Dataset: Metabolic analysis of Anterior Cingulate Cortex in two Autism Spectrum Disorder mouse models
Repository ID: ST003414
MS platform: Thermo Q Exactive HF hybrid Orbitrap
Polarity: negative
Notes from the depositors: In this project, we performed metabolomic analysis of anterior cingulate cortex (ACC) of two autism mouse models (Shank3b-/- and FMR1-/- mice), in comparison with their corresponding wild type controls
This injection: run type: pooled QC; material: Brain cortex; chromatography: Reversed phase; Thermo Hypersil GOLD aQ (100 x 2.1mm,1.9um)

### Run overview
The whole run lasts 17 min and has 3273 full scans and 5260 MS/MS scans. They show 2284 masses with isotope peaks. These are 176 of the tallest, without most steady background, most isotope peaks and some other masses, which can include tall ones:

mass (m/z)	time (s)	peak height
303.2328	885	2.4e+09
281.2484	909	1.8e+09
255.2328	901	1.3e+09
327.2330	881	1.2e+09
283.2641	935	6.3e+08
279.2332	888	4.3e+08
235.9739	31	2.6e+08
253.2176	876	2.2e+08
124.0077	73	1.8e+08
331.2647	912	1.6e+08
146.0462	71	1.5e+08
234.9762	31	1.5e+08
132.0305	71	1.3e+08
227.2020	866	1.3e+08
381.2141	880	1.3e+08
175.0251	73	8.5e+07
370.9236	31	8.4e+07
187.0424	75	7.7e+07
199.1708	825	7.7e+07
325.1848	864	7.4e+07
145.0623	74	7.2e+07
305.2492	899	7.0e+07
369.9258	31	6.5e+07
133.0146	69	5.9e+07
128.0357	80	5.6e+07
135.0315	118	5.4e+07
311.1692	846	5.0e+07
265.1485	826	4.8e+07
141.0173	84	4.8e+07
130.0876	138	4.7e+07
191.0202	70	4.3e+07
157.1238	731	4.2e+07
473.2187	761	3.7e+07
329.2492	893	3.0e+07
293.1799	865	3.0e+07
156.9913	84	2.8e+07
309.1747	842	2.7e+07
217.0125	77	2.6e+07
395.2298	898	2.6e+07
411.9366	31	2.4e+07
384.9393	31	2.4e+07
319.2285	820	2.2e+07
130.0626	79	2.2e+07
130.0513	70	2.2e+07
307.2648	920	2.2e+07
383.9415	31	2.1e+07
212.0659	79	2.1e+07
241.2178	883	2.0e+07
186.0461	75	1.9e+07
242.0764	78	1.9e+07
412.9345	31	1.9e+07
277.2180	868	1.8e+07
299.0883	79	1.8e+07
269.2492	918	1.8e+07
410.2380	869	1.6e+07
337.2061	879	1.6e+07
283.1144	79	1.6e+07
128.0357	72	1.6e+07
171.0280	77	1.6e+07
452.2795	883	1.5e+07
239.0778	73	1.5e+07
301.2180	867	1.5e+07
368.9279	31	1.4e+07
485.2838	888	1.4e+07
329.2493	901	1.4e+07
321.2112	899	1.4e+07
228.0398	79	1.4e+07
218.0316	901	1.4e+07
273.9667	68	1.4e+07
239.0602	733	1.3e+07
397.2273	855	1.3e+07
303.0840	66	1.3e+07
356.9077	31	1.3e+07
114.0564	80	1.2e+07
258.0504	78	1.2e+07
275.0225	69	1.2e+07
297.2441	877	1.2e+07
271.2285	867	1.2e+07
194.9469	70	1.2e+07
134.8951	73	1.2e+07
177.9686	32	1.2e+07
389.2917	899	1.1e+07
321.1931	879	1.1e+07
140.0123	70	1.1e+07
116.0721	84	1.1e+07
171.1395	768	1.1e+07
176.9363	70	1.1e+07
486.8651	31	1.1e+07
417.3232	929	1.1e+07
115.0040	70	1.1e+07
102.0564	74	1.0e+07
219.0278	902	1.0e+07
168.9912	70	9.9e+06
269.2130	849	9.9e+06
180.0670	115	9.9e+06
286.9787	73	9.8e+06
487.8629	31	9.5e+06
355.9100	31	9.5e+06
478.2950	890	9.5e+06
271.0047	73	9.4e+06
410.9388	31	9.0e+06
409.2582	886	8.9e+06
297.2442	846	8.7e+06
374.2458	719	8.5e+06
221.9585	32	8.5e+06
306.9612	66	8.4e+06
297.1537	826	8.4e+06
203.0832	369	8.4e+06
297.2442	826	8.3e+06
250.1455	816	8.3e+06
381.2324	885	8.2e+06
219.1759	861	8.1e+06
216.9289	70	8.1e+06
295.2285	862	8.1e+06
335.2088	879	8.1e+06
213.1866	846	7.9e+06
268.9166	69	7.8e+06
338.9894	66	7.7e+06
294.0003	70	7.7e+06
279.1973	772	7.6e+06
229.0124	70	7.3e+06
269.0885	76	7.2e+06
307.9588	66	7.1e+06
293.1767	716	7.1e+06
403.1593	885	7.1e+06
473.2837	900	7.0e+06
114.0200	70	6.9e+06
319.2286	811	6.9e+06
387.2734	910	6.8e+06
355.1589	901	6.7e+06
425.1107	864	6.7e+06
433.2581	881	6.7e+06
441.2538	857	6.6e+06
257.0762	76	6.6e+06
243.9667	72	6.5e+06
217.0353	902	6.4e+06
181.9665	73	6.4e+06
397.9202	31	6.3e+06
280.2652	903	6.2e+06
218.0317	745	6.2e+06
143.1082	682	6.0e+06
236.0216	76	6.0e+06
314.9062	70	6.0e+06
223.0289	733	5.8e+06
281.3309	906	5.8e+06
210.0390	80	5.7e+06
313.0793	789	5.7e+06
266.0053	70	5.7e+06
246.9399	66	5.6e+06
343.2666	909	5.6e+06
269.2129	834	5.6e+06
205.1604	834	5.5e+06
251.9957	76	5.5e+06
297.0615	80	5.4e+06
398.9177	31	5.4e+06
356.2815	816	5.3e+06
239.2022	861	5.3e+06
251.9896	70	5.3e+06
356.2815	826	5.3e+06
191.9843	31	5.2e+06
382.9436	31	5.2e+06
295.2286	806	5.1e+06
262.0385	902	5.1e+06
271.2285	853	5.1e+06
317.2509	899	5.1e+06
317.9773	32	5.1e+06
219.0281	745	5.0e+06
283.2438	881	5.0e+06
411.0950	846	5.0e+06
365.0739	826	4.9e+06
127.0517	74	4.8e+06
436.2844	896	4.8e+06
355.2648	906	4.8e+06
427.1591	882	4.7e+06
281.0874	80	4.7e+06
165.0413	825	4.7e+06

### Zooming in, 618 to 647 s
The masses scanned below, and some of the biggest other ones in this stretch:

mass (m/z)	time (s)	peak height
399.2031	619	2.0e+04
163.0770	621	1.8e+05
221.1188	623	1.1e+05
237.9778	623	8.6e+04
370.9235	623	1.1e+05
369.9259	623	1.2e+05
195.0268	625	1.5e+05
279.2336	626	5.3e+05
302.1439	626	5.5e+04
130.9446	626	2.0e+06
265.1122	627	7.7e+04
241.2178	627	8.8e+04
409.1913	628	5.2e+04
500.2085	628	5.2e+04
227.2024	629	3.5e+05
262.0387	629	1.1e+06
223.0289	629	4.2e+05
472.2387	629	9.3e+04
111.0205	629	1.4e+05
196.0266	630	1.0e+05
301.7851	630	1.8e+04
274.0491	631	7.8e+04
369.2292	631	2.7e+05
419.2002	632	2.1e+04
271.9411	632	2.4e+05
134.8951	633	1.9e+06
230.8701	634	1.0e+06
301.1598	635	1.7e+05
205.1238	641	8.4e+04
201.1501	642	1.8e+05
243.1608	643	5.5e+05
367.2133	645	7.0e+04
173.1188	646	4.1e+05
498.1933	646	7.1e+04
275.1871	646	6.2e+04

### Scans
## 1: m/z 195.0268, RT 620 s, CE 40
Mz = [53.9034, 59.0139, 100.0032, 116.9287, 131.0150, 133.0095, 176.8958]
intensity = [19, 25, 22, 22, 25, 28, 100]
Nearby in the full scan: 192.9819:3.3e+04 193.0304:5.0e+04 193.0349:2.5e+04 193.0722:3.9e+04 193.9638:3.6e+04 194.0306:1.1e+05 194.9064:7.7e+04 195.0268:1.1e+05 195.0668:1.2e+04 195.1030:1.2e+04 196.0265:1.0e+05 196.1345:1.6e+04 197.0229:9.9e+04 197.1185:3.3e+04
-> Likely inorganic or metal-containing ion. This scan alone may not settle the call.

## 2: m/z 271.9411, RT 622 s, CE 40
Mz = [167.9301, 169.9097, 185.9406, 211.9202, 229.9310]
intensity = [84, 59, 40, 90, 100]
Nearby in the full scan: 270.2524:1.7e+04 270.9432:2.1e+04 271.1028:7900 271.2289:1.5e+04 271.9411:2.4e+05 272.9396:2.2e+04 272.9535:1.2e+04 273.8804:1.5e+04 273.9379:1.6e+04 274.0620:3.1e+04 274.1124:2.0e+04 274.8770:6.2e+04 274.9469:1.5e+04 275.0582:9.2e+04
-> Likely inorganic or metal-containing ion.

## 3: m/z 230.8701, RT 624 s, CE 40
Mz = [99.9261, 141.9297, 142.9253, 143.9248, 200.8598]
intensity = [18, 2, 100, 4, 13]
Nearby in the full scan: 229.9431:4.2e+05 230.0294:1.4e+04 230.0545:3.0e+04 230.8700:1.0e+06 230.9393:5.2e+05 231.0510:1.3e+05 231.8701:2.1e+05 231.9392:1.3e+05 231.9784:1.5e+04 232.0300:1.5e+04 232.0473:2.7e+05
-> Likely inorganic or metal-containing ion.

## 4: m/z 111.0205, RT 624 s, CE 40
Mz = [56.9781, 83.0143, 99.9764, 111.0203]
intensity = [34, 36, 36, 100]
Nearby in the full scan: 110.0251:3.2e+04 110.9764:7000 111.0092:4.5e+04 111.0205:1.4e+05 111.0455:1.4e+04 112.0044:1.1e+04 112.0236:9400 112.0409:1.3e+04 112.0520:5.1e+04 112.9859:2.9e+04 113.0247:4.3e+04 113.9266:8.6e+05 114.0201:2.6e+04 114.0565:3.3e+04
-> Tentative composition C4H3N2O2-.

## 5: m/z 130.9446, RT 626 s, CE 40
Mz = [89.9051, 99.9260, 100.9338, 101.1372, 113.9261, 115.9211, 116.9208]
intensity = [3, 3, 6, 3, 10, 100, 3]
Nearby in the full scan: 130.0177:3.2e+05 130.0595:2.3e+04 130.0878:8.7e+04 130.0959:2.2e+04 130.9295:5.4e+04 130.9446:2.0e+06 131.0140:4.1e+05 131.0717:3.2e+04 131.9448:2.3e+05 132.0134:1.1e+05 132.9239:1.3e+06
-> Likely inorganic or metal-containing ion.

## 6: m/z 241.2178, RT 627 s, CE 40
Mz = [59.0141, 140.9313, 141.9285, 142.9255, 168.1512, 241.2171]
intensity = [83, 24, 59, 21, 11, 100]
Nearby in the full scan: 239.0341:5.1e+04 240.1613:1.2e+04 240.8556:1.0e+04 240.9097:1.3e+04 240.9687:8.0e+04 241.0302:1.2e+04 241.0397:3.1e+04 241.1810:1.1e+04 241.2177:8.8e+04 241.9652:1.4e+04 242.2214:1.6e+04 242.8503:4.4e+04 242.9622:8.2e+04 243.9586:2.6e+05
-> C15H29O2-; most likely C15H30O2 as [M-H]-. No structure assigned. The spectrum may be mixed.

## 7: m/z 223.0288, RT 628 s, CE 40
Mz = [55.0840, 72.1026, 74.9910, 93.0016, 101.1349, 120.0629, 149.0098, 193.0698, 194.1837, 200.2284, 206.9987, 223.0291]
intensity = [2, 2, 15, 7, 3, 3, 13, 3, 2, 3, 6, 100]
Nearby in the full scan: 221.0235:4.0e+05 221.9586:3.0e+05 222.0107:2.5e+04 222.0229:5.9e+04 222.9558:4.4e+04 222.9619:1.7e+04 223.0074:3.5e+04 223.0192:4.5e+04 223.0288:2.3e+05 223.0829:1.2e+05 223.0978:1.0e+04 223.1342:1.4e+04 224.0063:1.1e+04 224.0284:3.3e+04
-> Composition C7H11O6S-; not identified further. This scan alone may not settle the call. The spectrum may be mixed.
Assigned peaks:
- 223.0291 = C7H11O6S- (precursor)
- 149.0098 = C4H5O6- loss of C3H6S
- 93.0016 = C2H5O2S-
- 74.9910 = C2H3OS-

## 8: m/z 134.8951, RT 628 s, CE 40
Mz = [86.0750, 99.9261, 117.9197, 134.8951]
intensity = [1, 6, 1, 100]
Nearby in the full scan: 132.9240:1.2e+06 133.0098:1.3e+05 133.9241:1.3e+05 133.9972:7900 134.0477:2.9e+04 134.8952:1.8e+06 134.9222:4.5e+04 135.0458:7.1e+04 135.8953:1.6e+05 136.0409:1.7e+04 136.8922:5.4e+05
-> Likely inorganic or metal-containing ion. This scan alone may not settle the call.

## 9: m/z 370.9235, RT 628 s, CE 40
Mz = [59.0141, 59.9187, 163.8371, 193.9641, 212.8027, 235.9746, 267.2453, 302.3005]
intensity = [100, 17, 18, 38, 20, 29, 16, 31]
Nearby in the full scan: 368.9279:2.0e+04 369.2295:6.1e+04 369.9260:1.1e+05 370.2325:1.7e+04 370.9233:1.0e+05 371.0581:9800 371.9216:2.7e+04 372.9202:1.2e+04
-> Likely inorganic or metal-containing ion. This scan alone may not settle the call.

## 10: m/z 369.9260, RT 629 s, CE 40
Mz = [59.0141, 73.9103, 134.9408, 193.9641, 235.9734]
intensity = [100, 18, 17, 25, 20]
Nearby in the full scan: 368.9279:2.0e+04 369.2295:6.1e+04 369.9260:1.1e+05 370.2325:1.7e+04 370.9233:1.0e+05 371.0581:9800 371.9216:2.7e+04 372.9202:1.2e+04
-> Likely inorganic or metal-containing ion.

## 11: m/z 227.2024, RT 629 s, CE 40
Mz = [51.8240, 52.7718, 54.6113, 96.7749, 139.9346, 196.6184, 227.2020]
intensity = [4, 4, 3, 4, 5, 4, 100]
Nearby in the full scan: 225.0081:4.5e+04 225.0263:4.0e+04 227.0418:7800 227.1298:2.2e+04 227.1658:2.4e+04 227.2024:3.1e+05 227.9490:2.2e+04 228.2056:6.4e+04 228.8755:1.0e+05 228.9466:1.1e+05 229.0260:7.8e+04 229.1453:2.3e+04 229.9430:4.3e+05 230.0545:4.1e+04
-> Tentative composition C14H27O2-. This scan alone may not settle the call.

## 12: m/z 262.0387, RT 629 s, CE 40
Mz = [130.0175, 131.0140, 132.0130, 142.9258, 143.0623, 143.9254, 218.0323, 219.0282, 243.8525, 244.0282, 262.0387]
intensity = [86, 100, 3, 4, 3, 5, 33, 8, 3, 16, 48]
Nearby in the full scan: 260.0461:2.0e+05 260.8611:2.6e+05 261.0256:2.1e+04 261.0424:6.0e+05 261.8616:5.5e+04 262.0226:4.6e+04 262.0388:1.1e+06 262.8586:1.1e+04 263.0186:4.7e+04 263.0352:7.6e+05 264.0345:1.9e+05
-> Likely metal adduct ion.

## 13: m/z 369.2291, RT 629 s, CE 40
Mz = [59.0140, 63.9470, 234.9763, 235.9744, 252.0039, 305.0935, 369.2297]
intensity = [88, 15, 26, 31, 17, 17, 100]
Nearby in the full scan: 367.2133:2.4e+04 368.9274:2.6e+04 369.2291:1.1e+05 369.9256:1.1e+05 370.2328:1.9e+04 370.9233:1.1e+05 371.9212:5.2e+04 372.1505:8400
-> Composition C20H33O6-; not identified further. The spectrum may be mixed.

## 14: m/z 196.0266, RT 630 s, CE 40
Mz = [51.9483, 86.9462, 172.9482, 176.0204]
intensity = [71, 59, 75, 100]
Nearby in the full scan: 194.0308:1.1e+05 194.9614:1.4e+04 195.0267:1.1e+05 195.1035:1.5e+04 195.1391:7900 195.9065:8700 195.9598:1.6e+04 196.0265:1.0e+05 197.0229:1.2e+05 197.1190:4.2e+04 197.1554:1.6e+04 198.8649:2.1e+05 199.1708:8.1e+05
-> Likely inorganic or metal-containing ion.

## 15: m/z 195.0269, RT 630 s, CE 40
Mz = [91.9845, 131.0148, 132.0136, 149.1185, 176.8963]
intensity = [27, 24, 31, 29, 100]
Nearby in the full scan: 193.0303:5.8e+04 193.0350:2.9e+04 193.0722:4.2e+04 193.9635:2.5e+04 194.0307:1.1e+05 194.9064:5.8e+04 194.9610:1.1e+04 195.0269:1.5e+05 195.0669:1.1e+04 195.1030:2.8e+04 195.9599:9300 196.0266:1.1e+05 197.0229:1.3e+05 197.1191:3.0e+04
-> Likely inorganic or metal-containing ion. This scan alone may not settle the call.

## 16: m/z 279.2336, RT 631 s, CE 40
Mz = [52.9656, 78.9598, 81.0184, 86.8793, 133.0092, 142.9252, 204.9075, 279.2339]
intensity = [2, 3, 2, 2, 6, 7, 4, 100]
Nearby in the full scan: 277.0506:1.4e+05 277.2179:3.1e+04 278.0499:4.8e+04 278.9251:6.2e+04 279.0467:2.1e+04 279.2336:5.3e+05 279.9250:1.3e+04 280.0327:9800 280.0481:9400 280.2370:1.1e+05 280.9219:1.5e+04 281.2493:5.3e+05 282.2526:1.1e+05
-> Tentative composition C18H31O2-.

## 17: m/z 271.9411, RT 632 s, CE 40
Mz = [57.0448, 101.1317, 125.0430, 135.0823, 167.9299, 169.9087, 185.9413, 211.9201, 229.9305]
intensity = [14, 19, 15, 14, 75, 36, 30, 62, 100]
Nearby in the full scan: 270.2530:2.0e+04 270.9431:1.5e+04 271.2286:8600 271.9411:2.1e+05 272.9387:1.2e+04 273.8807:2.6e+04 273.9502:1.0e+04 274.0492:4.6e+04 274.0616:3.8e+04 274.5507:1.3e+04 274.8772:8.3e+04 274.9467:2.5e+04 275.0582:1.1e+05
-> Likely inorganic or metal-containing ion.

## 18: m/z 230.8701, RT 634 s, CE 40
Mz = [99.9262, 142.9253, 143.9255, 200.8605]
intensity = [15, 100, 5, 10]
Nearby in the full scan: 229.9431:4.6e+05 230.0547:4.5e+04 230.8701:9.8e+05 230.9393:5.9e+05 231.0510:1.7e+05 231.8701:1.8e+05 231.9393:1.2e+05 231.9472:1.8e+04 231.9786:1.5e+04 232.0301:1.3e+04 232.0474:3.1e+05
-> Likely inorganic or metal-containing ion.

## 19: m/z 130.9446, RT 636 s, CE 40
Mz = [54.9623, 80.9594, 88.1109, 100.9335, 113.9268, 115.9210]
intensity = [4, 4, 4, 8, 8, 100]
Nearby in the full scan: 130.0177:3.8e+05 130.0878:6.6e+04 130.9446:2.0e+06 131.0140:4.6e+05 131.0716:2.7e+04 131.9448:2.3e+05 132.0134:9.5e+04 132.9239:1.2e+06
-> Likely inorganic or metal-containing ion.

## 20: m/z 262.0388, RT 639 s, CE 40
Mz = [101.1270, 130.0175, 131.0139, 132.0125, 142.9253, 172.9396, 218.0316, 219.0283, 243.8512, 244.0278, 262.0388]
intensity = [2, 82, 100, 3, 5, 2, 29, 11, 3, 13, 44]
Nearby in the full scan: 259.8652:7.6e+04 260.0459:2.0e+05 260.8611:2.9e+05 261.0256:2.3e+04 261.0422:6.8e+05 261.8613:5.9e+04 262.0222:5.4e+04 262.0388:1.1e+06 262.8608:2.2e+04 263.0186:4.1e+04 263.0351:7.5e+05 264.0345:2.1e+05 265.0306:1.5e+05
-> Likely metal adduct ion.

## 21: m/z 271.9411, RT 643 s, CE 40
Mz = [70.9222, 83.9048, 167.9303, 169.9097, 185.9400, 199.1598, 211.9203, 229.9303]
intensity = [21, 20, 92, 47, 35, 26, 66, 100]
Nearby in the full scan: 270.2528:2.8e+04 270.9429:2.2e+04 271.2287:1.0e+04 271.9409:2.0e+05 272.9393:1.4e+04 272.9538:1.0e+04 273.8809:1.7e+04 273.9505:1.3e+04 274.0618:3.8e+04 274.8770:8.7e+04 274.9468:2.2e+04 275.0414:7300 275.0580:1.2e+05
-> Likely inorganic or metal-containing ion.

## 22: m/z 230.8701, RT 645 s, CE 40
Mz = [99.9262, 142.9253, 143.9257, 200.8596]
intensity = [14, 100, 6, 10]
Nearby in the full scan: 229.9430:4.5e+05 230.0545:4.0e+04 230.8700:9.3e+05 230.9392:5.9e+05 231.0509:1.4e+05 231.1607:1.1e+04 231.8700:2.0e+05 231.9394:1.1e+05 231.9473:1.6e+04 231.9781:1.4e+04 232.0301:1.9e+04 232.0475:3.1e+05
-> Likely inorganic or metal-containing ion.

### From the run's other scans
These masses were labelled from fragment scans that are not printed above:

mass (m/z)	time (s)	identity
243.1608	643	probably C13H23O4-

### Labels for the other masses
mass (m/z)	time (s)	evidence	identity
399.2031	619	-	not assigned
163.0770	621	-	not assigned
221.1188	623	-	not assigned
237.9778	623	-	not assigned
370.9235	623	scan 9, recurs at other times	probably an inorganic or metal-containing ion (perhaps background, or a peak's tail)
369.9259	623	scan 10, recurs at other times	probably an inorganic or metal-containing ion (perhaps background, or a peak's tail)
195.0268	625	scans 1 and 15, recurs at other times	probably an inorganic or metal-containing ion (perhaps background, or a peak's tail)
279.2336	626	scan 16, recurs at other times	tentatively C18H31O2- (perhaps background, or a peak's tail)
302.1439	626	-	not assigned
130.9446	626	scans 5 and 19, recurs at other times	probably an inorganic or metal-containing ion (perhaps background, or a peak's tail)
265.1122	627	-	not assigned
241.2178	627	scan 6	probably C15H30O2 [M-H]- (the spectrum may be mixed)
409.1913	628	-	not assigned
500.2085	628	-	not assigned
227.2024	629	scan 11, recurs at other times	tentatively C14H27O2- (perhaps background, or a peak's tail)
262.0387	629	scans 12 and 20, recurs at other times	probably a metal adduct ion (perhaps background, or a peak's tail)
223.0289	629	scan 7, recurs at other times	probably C7H11O6S- (the spectrum may be mixed) (perhaps background, or a peak's tail)
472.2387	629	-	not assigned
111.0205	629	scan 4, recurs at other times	tentatively C4H3N2O2- (perhaps background, or a peak's tail)
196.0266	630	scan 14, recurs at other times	probably an inorganic or metal-containing ion (perhaps background, or a peak's tail)
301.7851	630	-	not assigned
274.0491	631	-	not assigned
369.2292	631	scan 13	probably C20H33O6- (the spectrum may be mixed)
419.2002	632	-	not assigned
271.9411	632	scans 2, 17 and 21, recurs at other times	probably an inorganic or metal-containing ion (perhaps background, or a peak's tail)
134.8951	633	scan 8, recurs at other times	probably an inorganic or metal-containing ion (perhaps background, or a peak's tail)
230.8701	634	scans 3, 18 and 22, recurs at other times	probably an inorganic or metal-containing ion (perhaps background, or a peak's tail)
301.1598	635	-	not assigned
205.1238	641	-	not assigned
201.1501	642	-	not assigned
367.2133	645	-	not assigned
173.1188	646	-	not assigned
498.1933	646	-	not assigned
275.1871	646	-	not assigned